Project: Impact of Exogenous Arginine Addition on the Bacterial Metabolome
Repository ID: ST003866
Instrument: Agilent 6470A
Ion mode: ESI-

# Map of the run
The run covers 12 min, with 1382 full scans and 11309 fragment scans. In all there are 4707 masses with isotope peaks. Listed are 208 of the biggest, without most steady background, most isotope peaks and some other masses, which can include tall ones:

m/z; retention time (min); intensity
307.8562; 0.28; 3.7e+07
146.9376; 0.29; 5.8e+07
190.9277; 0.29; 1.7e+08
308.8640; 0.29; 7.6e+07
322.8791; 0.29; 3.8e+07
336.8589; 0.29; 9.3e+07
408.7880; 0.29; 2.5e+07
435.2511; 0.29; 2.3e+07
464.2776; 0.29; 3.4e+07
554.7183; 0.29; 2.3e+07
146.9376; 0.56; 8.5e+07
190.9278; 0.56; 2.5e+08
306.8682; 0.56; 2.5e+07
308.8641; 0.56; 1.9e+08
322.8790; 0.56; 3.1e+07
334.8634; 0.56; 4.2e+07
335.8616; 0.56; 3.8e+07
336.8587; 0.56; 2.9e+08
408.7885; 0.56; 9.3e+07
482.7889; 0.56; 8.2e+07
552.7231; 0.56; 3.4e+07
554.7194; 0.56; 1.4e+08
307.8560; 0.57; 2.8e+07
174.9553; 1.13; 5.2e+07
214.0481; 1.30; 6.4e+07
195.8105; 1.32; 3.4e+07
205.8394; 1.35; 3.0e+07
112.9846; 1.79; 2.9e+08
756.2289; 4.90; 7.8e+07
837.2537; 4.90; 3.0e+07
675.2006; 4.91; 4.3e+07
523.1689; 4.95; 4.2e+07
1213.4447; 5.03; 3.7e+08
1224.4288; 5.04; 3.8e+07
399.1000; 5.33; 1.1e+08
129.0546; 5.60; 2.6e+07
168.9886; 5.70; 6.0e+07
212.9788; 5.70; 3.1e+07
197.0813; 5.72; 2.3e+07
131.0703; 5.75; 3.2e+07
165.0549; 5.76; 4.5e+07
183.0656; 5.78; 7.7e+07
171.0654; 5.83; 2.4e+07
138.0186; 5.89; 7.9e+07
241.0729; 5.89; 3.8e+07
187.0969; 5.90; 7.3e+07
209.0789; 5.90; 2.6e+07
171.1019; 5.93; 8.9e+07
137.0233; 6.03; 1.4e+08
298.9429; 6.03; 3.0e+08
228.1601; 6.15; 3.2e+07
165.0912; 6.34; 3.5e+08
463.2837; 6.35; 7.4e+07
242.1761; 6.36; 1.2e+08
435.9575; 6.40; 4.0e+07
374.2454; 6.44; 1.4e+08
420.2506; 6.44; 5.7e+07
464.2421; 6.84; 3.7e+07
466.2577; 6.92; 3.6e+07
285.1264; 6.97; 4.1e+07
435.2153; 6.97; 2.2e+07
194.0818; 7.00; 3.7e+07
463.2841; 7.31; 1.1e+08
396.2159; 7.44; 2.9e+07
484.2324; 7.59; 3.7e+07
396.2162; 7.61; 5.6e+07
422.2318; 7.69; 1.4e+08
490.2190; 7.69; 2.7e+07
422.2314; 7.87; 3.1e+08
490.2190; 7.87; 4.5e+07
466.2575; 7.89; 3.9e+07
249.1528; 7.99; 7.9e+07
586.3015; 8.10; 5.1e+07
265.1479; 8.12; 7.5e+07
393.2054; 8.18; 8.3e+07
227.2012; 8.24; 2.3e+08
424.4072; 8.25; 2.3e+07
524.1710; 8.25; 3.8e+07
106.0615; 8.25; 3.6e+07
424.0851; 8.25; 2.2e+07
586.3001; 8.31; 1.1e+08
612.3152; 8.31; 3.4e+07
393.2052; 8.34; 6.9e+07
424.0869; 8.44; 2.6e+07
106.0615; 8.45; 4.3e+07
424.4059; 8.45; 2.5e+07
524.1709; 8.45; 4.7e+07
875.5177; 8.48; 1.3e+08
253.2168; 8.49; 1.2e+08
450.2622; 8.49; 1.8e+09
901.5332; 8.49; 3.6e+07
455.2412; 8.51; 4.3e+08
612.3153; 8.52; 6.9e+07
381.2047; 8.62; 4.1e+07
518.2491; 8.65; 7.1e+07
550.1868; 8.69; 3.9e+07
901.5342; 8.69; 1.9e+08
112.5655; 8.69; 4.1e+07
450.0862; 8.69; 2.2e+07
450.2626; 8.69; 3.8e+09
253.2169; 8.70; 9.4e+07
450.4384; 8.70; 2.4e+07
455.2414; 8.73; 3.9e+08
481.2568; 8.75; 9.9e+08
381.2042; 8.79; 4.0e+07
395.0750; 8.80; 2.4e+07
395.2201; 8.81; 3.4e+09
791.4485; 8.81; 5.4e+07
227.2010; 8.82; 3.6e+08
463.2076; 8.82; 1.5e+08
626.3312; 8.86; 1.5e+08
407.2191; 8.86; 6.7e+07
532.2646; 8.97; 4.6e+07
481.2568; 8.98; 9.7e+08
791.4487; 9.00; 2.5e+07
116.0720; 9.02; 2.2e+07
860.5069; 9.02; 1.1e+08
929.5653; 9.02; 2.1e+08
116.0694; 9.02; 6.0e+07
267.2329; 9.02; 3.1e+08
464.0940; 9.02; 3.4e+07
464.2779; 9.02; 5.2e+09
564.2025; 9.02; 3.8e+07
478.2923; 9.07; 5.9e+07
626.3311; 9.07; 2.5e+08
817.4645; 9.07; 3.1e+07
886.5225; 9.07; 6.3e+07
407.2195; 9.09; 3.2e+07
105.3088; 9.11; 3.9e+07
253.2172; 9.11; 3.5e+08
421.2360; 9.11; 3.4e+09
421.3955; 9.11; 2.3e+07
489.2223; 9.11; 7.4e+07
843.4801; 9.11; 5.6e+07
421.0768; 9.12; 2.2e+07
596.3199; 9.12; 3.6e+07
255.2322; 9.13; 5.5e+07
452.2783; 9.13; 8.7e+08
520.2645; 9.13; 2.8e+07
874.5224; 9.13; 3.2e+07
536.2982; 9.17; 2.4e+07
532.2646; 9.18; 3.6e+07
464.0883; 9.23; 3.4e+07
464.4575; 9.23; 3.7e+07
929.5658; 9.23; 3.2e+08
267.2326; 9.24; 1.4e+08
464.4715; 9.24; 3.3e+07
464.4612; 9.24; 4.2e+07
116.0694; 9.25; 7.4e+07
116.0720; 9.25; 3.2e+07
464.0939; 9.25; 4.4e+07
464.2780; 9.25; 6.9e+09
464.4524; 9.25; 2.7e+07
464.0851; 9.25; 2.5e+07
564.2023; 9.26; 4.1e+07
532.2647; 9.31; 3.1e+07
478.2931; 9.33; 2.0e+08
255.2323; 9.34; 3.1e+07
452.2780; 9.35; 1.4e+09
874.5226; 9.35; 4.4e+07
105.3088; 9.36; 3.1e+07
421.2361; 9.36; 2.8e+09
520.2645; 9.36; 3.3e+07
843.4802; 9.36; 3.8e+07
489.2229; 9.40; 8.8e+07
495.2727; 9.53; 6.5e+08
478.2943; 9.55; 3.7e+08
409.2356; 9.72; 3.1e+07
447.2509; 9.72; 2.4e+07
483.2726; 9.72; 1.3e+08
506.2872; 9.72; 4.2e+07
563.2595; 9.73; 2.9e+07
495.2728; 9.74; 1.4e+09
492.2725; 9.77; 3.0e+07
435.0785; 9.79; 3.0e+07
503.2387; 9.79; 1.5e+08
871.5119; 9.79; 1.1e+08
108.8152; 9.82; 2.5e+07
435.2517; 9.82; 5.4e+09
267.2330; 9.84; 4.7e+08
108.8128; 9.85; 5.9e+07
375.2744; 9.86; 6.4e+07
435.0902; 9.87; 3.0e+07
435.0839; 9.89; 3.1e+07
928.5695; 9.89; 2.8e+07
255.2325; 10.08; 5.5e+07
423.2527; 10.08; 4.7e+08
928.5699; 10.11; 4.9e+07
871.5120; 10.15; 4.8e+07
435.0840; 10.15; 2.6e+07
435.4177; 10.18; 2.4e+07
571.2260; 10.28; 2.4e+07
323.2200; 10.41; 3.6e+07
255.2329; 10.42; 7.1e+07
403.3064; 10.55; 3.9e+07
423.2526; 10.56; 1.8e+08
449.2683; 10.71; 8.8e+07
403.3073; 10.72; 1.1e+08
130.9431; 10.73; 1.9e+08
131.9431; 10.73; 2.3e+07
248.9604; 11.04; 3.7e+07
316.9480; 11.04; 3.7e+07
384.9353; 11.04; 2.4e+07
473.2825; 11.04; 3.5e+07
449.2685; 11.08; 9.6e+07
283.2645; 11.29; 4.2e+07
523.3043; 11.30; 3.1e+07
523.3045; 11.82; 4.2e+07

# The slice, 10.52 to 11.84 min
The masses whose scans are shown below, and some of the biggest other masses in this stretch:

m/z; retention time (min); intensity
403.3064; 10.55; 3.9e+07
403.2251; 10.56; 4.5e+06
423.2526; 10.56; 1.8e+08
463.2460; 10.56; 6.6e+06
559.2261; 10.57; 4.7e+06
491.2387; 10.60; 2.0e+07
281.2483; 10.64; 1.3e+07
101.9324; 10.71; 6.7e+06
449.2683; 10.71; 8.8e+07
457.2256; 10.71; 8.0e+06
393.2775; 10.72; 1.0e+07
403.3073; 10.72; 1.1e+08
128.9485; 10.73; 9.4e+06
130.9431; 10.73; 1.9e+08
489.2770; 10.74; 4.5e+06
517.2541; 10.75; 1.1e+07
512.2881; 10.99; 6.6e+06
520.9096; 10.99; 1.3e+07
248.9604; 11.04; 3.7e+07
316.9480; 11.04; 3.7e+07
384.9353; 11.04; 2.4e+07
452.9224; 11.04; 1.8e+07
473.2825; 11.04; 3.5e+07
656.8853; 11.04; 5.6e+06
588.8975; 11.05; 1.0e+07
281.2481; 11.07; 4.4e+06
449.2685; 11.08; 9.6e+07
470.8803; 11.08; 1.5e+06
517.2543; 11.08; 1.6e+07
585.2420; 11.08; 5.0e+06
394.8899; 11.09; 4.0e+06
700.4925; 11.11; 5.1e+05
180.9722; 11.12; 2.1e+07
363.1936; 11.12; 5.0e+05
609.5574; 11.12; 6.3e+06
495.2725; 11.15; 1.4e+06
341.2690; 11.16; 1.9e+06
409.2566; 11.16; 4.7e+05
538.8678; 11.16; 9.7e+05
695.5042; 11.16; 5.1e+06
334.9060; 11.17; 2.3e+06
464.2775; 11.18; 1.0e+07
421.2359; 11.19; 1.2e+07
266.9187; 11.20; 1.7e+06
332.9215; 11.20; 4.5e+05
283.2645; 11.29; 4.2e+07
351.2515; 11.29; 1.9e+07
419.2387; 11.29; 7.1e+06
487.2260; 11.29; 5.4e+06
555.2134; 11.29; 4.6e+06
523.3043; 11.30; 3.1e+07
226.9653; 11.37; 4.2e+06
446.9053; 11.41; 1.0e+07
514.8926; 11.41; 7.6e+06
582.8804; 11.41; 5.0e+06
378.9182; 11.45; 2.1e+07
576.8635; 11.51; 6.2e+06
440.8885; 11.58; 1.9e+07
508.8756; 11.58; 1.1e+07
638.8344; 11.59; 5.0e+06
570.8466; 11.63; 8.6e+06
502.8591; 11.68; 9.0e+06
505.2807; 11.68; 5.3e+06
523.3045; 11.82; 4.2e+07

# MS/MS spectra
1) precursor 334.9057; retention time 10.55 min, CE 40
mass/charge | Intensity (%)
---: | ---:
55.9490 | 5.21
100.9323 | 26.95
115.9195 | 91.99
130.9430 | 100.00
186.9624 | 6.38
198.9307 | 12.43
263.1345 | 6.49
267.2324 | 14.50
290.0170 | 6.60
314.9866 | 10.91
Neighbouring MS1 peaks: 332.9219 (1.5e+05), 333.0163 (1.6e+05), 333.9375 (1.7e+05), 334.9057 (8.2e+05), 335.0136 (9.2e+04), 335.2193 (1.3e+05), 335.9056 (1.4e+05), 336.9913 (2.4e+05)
Reads as inorganic or metal-containing ion. Confidence 0.80.

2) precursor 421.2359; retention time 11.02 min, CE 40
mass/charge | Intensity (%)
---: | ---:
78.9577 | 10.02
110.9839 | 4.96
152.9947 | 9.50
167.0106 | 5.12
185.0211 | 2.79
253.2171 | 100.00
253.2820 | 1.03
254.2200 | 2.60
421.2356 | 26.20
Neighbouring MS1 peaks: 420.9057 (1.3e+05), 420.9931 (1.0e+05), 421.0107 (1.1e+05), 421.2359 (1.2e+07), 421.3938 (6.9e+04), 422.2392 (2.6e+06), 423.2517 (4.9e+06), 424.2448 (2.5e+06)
Ion formula C20H38O7P-; adduct and structure open. Confidence 0.97. Class: Glycerophospholipids.
Fragment ions:
- m/z 421.2356 C20H38O7P- precursor
- m/z 253.2171 C16H29O2- (C4H9O5P lost)
- m/z 167.0106 C4H8O5P-
- m/z 152.9947 C3H6O5P-
- m/z 110.9839 CH4O4P-
- m/z 78.9577 O3P-

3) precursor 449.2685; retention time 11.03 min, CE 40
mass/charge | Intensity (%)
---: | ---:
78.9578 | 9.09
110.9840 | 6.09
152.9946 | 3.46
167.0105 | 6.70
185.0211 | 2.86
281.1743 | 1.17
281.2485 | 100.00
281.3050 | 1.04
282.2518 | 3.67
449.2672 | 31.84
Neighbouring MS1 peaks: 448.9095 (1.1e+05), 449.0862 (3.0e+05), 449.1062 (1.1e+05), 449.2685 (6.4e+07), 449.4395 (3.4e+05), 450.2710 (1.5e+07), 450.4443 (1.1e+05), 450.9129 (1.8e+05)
Ion C22H42O7P-, likely [M-H]- of C22H43O7P; structure open. Confidence 0.98. Class: Glycerophospholipids.
Fragment ions:
- m/z 449.2672 C22H42O7P- precursor
- m/z 281.2485 C18H33O2- (C4H9O5P lost)
- m/z 167.0105 C4H8O5P-
- m/z 110.9840 CH4O4P-
- m/z 78.9578 O3P-
Ranked candidates for C22H43O7P [M-H]-:
- CCCCCCCCC=CCCCCCCCC(=O)OCC(O)COP(=O)(O)OC: 47%
- CCCCCCCCC=CCCCCCCCC(=O)OC(CO)COP(=O)(O)OC: 17%
- (2-methoxy-3-phosphonooxypropyl) (Z)-octadec-9-enoate, CCCCCCCCC=CCCCCCCCC(=O)OCC(COP(=O)(O)O)OC: 4%
- not listed: 32%

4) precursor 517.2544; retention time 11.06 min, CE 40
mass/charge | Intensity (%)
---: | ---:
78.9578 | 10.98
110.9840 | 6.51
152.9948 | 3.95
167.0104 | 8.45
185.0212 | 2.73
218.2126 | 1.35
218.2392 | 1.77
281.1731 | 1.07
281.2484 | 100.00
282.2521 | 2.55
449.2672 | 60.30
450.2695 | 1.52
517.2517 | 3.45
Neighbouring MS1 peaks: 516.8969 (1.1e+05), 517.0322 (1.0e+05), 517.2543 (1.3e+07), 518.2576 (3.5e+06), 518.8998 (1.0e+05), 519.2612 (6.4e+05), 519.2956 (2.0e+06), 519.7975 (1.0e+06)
Comes out with scan 3, and the two masses fit one molecule, C22H43O7P, as [M-H]- there and [M-H+HCOONa]- here. The ion is then C23H43NaO9P-.
Fragment ions:
- m/z 517.2517 C23H43NaO9P- precursor
- m/z 449.2672 C22H42O7P- (CHNaO2 lost)
- m/z 281.2484 C18H33O2-
- m/z 78.9578 O3P-

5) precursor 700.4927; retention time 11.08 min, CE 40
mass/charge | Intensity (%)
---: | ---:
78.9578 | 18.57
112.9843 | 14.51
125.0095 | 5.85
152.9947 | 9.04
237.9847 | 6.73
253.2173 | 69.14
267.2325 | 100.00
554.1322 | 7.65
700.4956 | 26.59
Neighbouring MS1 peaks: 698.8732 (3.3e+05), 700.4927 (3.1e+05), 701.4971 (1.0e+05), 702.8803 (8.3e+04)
Ion C38H71NO8P-, likely [M-H]- of C38H72NO8P; structure open. Confidence 0.99. Class: Glycerophospholipids.
Fragment ions:
- m/z 700.4956 C38H71NO8P- precursor
- m/z 267.2325 C17H31O2-
- m/z 253.2173 C16H29O2-
- m/z 152.9947 C3H6O5P-
- m/z 78.9578 O3P-

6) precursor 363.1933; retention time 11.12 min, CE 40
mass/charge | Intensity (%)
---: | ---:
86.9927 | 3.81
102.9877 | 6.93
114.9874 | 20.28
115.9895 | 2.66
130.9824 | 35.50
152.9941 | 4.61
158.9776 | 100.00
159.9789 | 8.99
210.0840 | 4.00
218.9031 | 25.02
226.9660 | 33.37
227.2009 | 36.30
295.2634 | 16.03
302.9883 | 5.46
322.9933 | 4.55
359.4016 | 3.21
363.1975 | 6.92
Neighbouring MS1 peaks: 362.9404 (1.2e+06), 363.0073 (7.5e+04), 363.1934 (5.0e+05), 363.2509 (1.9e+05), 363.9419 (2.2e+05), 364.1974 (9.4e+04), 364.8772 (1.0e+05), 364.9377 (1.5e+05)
Tentative composition C17H32O6P-. This ion alone may not settle the call. Much of the strong signal is not assigned to this ion. The spectrum may be mixed.

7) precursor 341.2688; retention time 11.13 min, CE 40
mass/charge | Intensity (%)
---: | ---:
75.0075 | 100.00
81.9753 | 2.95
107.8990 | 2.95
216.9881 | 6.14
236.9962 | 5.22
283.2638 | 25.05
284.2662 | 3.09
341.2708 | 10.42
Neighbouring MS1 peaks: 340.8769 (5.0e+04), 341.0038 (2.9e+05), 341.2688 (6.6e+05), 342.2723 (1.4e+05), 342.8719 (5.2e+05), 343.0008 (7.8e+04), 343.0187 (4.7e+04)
Ion formula C20H37O4-; adduct and structure open. Confidence 0.99.
Fragment ions:
- m/z 341.2708 C20H37O4- precursor
- m/z 283.2638 C18H35O2- (C2H2O2 lost)
- m/z 75.0075 C2H3O3-

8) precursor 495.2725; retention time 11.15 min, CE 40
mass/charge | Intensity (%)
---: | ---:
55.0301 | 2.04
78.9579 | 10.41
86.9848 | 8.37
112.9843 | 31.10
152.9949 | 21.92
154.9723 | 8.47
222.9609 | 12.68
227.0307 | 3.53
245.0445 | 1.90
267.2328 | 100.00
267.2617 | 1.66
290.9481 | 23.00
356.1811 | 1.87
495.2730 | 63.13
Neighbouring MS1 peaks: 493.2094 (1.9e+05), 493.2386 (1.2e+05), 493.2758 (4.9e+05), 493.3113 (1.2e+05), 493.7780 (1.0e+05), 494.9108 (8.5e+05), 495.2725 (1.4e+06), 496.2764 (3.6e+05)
Fragments are those of a lysophosphatidylglycerol. Mass fits LPG 17:1, C23H45O9P, as [M-H]-.
Fragment ions:
- m/z 495.2730 C23H44O9P- precursor
- m/z 267.2328 C17H31O2-
- m/z 152.9949 C3H6O5P-
- m/z 78.9579 O3P-

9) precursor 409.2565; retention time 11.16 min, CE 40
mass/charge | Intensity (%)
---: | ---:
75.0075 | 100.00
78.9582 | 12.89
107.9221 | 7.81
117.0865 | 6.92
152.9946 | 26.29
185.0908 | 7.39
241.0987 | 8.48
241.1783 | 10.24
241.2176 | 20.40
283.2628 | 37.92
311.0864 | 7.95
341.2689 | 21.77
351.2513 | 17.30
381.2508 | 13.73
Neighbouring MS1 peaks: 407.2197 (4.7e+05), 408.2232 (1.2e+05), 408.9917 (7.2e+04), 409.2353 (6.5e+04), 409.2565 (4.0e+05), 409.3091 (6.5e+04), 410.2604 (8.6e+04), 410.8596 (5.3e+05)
Tentative composition C23H37O6-. This ion alone may not settle the call. Confidence 0.70.
Fragment ions:
- m/z 351.2513 C21H35O4- (C2H2O2 lost)
- m/z 241.2176 C15H29O2- (C8H8O4 lost)
- m/z 241.1783 C14H25O3- (C9H12O3 lost)
- m/z 75.0075 C2H3O3-

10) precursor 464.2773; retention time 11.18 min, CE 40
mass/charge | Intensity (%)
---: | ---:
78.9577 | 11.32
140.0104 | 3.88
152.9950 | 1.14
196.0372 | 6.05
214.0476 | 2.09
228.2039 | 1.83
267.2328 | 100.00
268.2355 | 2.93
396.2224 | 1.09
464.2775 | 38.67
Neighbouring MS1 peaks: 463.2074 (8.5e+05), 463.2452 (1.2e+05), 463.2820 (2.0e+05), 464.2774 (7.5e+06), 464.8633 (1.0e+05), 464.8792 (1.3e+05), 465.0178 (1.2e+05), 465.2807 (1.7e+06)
[M-H]- of LPE 17:1, C22H44NO7P (rule-based lipid annotation).
Fragment ions:
- m/z 464.2775 C22H43NO7P- precursor
- m/z 267.2328 C17H31O2- (C5H12NO5P lost)
- m/z 196.0372 C5H11NO5P-
- m/z 78.9577 O3P-

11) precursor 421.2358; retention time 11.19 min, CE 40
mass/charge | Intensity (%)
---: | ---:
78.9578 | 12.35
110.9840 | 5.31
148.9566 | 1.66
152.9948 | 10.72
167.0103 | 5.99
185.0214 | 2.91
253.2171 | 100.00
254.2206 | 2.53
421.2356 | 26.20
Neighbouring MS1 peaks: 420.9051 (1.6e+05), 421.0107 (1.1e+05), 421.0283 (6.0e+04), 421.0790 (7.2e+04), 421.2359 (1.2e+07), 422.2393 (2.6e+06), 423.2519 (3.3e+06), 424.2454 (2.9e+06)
Ion C20H38O7P-, likely [M-H]- of C20H39O7P; structure open. Confidence 0.97. Class: Glycerophospholipids.
Fragment ions:
- m/z 421.2356 C20H38O7P- precursor
- m/z 253.2171 C16H29O2- (C4H9O5P lost)
- m/z 167.0103 C4H8O5P-
- m/z 152.9948 C3H6O5P-
- m/z 110.9840 CH4O4P-
- m/z 78.9578 O3P-
Ranked candidates for C20H39O7P [M-H]-:
- CCCCCCC=CCCCCCCCC(=O)OCC(O)COP(=O)(O)OC (in silico): 17%
- CCCCCCC=CCCCCCCCC(=O)OC(CO)COP(=O)(O)OC (in silico): 4%
- not listed: 79%

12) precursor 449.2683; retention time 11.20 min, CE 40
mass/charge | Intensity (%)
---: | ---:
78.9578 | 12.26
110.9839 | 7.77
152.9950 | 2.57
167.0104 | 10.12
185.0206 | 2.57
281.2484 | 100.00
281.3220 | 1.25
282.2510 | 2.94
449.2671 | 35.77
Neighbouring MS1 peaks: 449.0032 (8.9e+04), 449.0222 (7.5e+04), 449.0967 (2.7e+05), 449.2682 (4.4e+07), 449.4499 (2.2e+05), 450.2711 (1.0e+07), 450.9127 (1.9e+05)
Ion C22H42O7P-, likely [M-H]- of C22H43O7P; structure open. Confidence 0.98. Class: Glycerophospholipids.
Fragment ions:
- m/z 449.2671 C22H42O7P- precursor
- m/z 281.2484 C18H33O2- (C4H9O5P lost)
- m/z 167.0104 C4H8O5P-
- m/z 110.9839 CH4O4P-
- m/z 78.9578 O3P-
Ranked candidates for C22H43O7P [M-H]-:
- CCCCCCCCC=CCCCCCCCC(=O)OCC(O)COP(=O)(O)OC: 47%
- CCCCCCCCC=CCCCCCCCC(=O)OC(CO)COP(=O)(O)OC: 17%
- (2-methoxy-3-phosphonooxypropyl) (Z)-octadec-9-enoate, CCCCCCCCC=CCCCCCCCC(=O)OCC(COP(=O)(O)O)OC: 4%
- not listed: 32%

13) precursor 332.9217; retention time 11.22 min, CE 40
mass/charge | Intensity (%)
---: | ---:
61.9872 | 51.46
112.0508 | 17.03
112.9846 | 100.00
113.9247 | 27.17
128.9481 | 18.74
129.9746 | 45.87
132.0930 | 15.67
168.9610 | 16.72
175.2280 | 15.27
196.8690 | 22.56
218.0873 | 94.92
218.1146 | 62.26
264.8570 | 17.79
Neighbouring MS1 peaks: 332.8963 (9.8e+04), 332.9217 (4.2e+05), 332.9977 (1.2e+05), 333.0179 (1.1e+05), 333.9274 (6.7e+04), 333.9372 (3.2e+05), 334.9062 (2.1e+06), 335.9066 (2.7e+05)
Reads as inorganic or metal-containing ion. Confidence 0.65.

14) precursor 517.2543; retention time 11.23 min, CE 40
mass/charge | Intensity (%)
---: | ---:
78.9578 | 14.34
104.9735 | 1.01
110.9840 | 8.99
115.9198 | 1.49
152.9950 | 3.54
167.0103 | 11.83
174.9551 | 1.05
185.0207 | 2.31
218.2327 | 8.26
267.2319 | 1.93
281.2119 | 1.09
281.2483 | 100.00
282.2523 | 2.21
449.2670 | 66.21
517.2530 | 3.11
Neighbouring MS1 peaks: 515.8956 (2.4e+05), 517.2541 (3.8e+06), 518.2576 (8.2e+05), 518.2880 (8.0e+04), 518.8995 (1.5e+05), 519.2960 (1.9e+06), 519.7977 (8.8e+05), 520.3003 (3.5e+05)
This mass peaks at the same time as that of scan 3, and the two masses fit one molecule, C22H43O7P, as [M-H]- there and [M-H+HCOONa]- here. So this ion is probably C23H43NaO9P-.
Fragment ions:
- m/z 517.2530 C23H43NaO9P- precursor
- m/z 449.2670 C22H42O7P- (CHNaO2 lost)
- m/z 281.2483 C18H33O2-
- m/z 78.9578 O3P-

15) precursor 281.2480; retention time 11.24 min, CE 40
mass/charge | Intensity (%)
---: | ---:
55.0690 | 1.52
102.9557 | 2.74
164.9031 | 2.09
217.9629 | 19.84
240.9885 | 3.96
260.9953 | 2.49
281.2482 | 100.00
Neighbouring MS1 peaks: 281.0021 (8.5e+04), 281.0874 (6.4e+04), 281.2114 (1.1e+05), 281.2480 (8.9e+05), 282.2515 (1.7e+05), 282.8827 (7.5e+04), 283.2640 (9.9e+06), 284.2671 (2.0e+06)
This mass peaks at the same time as that of scan 3, whose fragments include this mass, so it may be a piece broken off in the ion source. From this scan alone: Tentative composition C18H33O2-. Possibly formed in the source.

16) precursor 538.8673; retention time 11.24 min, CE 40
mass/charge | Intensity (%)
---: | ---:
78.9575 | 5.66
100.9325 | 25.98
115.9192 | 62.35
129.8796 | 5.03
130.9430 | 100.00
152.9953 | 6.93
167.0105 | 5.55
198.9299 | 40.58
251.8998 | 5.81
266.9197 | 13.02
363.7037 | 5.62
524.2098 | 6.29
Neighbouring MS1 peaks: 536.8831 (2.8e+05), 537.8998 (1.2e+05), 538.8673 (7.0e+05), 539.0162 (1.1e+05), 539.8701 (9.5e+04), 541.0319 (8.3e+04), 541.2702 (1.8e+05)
Reads as inorganic or metal-containing ion. Confidence 0.80.

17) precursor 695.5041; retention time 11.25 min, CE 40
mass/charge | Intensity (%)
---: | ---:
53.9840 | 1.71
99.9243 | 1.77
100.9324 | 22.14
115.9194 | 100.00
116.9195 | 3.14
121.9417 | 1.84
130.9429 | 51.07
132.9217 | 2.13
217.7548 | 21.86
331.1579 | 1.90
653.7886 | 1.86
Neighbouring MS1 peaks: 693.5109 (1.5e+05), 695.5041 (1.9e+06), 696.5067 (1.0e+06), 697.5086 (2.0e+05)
Reads as inorganic or metal-containing ion. Confidence 0.80.

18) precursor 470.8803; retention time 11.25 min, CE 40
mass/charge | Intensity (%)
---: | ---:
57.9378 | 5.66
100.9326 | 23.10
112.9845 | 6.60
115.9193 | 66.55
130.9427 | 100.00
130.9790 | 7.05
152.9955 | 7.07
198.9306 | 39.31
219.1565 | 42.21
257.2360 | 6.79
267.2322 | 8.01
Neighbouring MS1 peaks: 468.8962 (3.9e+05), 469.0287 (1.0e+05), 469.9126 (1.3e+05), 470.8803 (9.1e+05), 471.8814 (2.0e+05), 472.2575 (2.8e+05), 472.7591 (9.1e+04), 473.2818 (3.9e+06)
Reads as inorganic or metal-containing ion. Confidence 0.80.

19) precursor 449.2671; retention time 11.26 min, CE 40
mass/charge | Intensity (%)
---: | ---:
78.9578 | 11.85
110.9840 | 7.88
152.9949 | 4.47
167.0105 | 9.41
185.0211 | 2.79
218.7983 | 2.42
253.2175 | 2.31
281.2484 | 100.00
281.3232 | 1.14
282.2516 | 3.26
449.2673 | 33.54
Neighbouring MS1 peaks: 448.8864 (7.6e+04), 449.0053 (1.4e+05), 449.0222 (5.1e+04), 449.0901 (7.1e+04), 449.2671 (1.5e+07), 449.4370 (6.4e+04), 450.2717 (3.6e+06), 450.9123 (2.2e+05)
Ion C22H42O7P-, likely [M-H]- of C22H43O7P; structure open. Confidence 0.99. Class: Glycerophospholipids.
Fragment ions:
- m/z 449.2673 C22H42O7P- precursor
- m/z 281.2484 C18H33O2- (C4H9O5P lost)
- m/z 167.0105 C4H8O5P-
- m/z 152.9949 C3H6O5P-
- m/z 110.9840 CH4O4P-
- m/z 78.9578 O3P-
Ranked candidates for C22H43O7P [M-H]-:
- CCCCCCCCC=CCCCCCCCC(=O)OCC(O)COP(=O)(O)OC: 52%
- (2-methoxy-3-phosphonooxypropyl) (Z)-octadec-9-enoate, CCCCCCCCC=CCCCCCCCC(=O)OCC(COP(=O)(O)O)OC: 7%
- CCCCCCCCC=CCCCCCCCC(=O)OC(CO)COP(=O)(O)OC: 5%
- not listed: 36%

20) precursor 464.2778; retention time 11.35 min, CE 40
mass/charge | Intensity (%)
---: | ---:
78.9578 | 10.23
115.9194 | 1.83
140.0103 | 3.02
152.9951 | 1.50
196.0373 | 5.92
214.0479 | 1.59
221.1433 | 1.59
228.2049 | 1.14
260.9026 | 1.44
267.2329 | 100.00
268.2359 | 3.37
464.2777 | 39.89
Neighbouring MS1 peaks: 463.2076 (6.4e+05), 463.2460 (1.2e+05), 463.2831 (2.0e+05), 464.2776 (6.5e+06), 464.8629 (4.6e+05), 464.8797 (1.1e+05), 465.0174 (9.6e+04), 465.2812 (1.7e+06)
Lipid: LPE 17:1 (C22H44NO7P, [M-H]-).
Fragment ions:
- m/z 464.2777 C22H43NO7P- precursor
- m/z 267.2329 C17H31O2- (C5H12NO5P lost)
- m/z 196.0373 C5H11NO5P-
- m/z 78.9578 O3P-

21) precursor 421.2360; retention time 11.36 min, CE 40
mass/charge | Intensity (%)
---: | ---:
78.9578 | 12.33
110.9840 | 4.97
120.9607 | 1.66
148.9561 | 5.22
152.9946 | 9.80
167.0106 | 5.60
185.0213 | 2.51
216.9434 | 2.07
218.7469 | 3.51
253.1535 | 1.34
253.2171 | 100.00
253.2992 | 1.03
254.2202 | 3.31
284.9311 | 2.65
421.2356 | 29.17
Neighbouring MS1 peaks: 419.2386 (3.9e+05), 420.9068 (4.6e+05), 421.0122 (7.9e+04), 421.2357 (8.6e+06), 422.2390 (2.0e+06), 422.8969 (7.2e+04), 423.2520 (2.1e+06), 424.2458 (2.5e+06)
Ion C20H38O7P-, likely [M-H]- of C20H39O7P; structure open. Confidence 0.97. Class: Glycerophospholipids.
Fragment ions:
- m/z 421.2356 C20H38O7P- precursor
- m/z 253.2171 C16H29O2- (C4H9O5P lost)
- m/z 167.0106 C4H8O5P-
- m/z 152.9946 C3H6O5P-
- m/z 110.9840 CH4O4P-
- m/z 78.9578 O3P-
Ranked candidates for C20H39O7P [M-H]-:
- CCCCCCC=CCCCCCCCC(=O)OCC(O)COP(=O)(O)OC (in silico): 17%
- CCCCCCC=CCCCCCCCC(=O)OC(CO)COP(=O)(O)OC (in silico): 4%
- not listed: 79%

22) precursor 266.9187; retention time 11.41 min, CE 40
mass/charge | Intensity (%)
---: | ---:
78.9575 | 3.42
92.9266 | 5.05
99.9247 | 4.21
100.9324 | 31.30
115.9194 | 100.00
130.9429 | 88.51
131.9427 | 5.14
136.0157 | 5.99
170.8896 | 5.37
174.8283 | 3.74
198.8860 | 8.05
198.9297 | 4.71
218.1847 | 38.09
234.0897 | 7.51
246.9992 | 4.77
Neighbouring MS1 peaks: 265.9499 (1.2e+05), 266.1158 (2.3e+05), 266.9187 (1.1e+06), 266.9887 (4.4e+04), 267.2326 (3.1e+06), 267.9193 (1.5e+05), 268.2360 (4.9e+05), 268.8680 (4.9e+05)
Reads as inorganic or metal-containing ion. Confidence 0.80. The spectrum may be mixed.

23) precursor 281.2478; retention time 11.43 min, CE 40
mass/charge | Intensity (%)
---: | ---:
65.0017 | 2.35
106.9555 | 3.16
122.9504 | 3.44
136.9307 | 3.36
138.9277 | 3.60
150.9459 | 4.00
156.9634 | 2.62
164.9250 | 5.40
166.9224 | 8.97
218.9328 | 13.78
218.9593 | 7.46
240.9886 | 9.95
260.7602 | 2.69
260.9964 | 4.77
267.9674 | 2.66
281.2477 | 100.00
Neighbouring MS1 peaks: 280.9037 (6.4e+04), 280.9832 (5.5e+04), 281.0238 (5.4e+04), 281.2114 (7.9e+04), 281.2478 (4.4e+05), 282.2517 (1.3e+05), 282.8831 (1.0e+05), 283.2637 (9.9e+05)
This mass peaks at the same time as that of scan 3, which has this ion among its fragments, so it may be a piece broken off in the ion source. From this scan alone: Tentative composition C18H33O2-. This scan alone may not settle the call.

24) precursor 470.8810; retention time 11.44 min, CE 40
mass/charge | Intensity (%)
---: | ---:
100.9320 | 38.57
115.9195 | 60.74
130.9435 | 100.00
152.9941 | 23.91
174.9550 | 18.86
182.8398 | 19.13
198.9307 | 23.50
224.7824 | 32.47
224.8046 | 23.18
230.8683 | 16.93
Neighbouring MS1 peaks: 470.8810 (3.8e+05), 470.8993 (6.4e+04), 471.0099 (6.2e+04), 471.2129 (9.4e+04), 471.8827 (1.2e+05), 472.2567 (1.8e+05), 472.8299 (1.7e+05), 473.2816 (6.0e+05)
Reads as inorganic or metal-containing ion. Confidence 0.80.

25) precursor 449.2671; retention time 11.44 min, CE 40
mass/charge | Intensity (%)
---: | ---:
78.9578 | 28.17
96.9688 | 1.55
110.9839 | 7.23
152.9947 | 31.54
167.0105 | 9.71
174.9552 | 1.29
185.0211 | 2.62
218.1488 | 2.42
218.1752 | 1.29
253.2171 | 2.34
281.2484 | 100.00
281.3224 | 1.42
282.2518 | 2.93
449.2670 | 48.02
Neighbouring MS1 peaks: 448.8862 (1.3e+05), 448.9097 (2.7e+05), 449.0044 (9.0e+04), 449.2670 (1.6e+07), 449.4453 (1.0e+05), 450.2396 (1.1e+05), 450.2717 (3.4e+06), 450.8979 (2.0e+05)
Ion C22H42O7P-, likely [M-H]- of C22H43O7P; structure open. Confidence 0.99. Class: Glycerophospholipids.
Fragment ions:
- m/z 449.2670 C22H42O7P- precursor
- m/z 281.2484 C18H33O2- (C4H9O5P lost)
- m/z 167.0105 C4H8O5P-
- m/z 152.9947 C3H6O5P-
- m/z 110.9839 CH4O4P-
- m/z 78.9578 O3P-
Ranked candidates for C22H43O7P [M-H]-:
- CCCCCCCCC=CCCCCCCCC(=O)OCC(O)COP(=O)(O)OC: 52%
- (2-methoxy-3-phosphonooxypropyl) (Z)-octadec-9-enoate, CCCCCCCCC=CCCCCCCCC(=O)OCC(COP(=O)(O)O)OC: 7%
- CCCCCCCCC=CCCCCCCCC(=O)OC(CO)COP(=O)(O)OC: 5%
- not listed: 36%

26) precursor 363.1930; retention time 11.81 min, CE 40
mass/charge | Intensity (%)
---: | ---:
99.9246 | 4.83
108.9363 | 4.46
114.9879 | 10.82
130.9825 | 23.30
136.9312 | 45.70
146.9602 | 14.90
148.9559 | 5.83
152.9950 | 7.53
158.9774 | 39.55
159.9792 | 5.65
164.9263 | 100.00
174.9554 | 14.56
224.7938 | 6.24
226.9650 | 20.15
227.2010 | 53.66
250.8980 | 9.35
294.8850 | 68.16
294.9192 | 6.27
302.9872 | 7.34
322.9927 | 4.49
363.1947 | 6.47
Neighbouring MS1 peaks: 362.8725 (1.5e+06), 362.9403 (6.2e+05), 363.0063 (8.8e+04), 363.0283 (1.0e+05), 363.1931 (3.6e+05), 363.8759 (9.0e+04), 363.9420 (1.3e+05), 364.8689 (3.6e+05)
Tentative composition C17H32O6P-. This ion alone may not settle the call. Much of the strong signal is not assigned to this ion. The spectrum may be mixed.

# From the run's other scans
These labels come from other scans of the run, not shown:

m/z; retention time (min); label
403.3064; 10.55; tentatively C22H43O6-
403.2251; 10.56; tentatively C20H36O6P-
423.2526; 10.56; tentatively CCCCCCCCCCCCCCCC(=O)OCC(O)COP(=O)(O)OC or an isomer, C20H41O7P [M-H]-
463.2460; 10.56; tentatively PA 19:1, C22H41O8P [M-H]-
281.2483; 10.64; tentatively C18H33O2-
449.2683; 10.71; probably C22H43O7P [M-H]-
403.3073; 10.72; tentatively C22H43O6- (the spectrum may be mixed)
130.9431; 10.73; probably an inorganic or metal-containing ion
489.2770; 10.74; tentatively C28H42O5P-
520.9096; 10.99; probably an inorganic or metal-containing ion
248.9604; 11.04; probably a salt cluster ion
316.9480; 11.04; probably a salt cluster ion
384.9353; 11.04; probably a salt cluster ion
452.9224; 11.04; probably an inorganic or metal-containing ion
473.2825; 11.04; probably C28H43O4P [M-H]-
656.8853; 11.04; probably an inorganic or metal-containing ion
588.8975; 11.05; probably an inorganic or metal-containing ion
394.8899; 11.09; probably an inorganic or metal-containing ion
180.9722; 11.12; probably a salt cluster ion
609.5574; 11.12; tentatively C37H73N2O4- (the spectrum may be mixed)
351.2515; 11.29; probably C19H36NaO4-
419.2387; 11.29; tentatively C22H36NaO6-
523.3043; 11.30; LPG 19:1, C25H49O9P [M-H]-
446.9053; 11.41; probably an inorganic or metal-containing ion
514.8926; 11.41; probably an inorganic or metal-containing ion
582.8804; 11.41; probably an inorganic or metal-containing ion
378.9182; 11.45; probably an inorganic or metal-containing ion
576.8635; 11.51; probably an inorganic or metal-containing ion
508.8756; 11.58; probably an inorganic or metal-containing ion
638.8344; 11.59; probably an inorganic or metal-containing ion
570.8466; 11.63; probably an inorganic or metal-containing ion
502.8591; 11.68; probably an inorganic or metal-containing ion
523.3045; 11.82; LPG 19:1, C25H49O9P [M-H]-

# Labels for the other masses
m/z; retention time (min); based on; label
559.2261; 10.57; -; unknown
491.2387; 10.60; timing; probably [M-H+HCOONa]- of the molecule that gives 423.2526 (tentatively CCCCCCCCCCCCCCCC(=O)OCC(O)COP(=O)(O)OC or an isomer)
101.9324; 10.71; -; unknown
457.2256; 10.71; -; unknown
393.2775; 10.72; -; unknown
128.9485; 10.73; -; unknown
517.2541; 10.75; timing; probably [M-H+HCOONa]- of the molecule that gives 449.2683 (C22H43O7P)
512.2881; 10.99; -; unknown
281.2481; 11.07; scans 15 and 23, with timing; C18H33O2-, probably an in-source fragment of the molecule that gives 449.2685 (C22H43O7P)
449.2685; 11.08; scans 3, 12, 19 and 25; probably C22H43O7P [M-H]-
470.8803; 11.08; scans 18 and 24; probably an inorganic or metal-containing ion
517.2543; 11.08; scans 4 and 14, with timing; probably [M-H+HCOONa]- of the molecule that gives 449.2685 (C22H43O7P)
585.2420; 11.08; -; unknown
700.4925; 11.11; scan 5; probably C38H72NO8P [M-H]-
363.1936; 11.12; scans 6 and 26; tentatively C17H32O6P- (the spectrum may be mixed)
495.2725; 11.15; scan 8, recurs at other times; LPG 17:1, C23H45O9P [M-H]- (perhaps background, or a peak's tail)
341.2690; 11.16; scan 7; C20H37O4-
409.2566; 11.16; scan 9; tentatively C23H37O6-
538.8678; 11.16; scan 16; probably an inorganic or metal-containing ion
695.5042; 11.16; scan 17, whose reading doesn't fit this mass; unknown
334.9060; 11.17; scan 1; probably an inorganic or metal-containing ion
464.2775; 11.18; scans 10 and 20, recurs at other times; LPE 17:1, C22H44NO7P [M-H]- (perhaps background, or a peak's tail)
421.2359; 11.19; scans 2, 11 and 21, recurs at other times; probably C20H39O7P [M-H]- (perhaps background, or a peak's tail)
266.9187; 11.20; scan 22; probably an inorganic or metal-containing ion
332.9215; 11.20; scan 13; probably an inorganic or metal-containing ion
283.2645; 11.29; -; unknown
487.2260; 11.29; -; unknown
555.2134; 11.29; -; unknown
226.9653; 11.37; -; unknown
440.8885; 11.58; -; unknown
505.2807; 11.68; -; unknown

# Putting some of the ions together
- At 10.56 min, 2 masses probably come from one molecule, tentatively CCCCCCCCCCCCCCCC(=O)OCC(O)COP(=O)(O)OC or an isomer (C20H41O7P): 423.2526 [M-H]- and 491.2387 [M-H+HCOONa]-.
- At 10.71 min, 2 masses probably come from one molecule, C22H43O7P: 449.2683 [M-H]- and 517.2541 [M-H+HCOONa]-.
- At 11.08 min, 3 masses probably come from one molecule, C22H43O7P: 449.2685 [M-H]-, 517.2543 [M-H+HCOONa]- and 281.2481 fragment.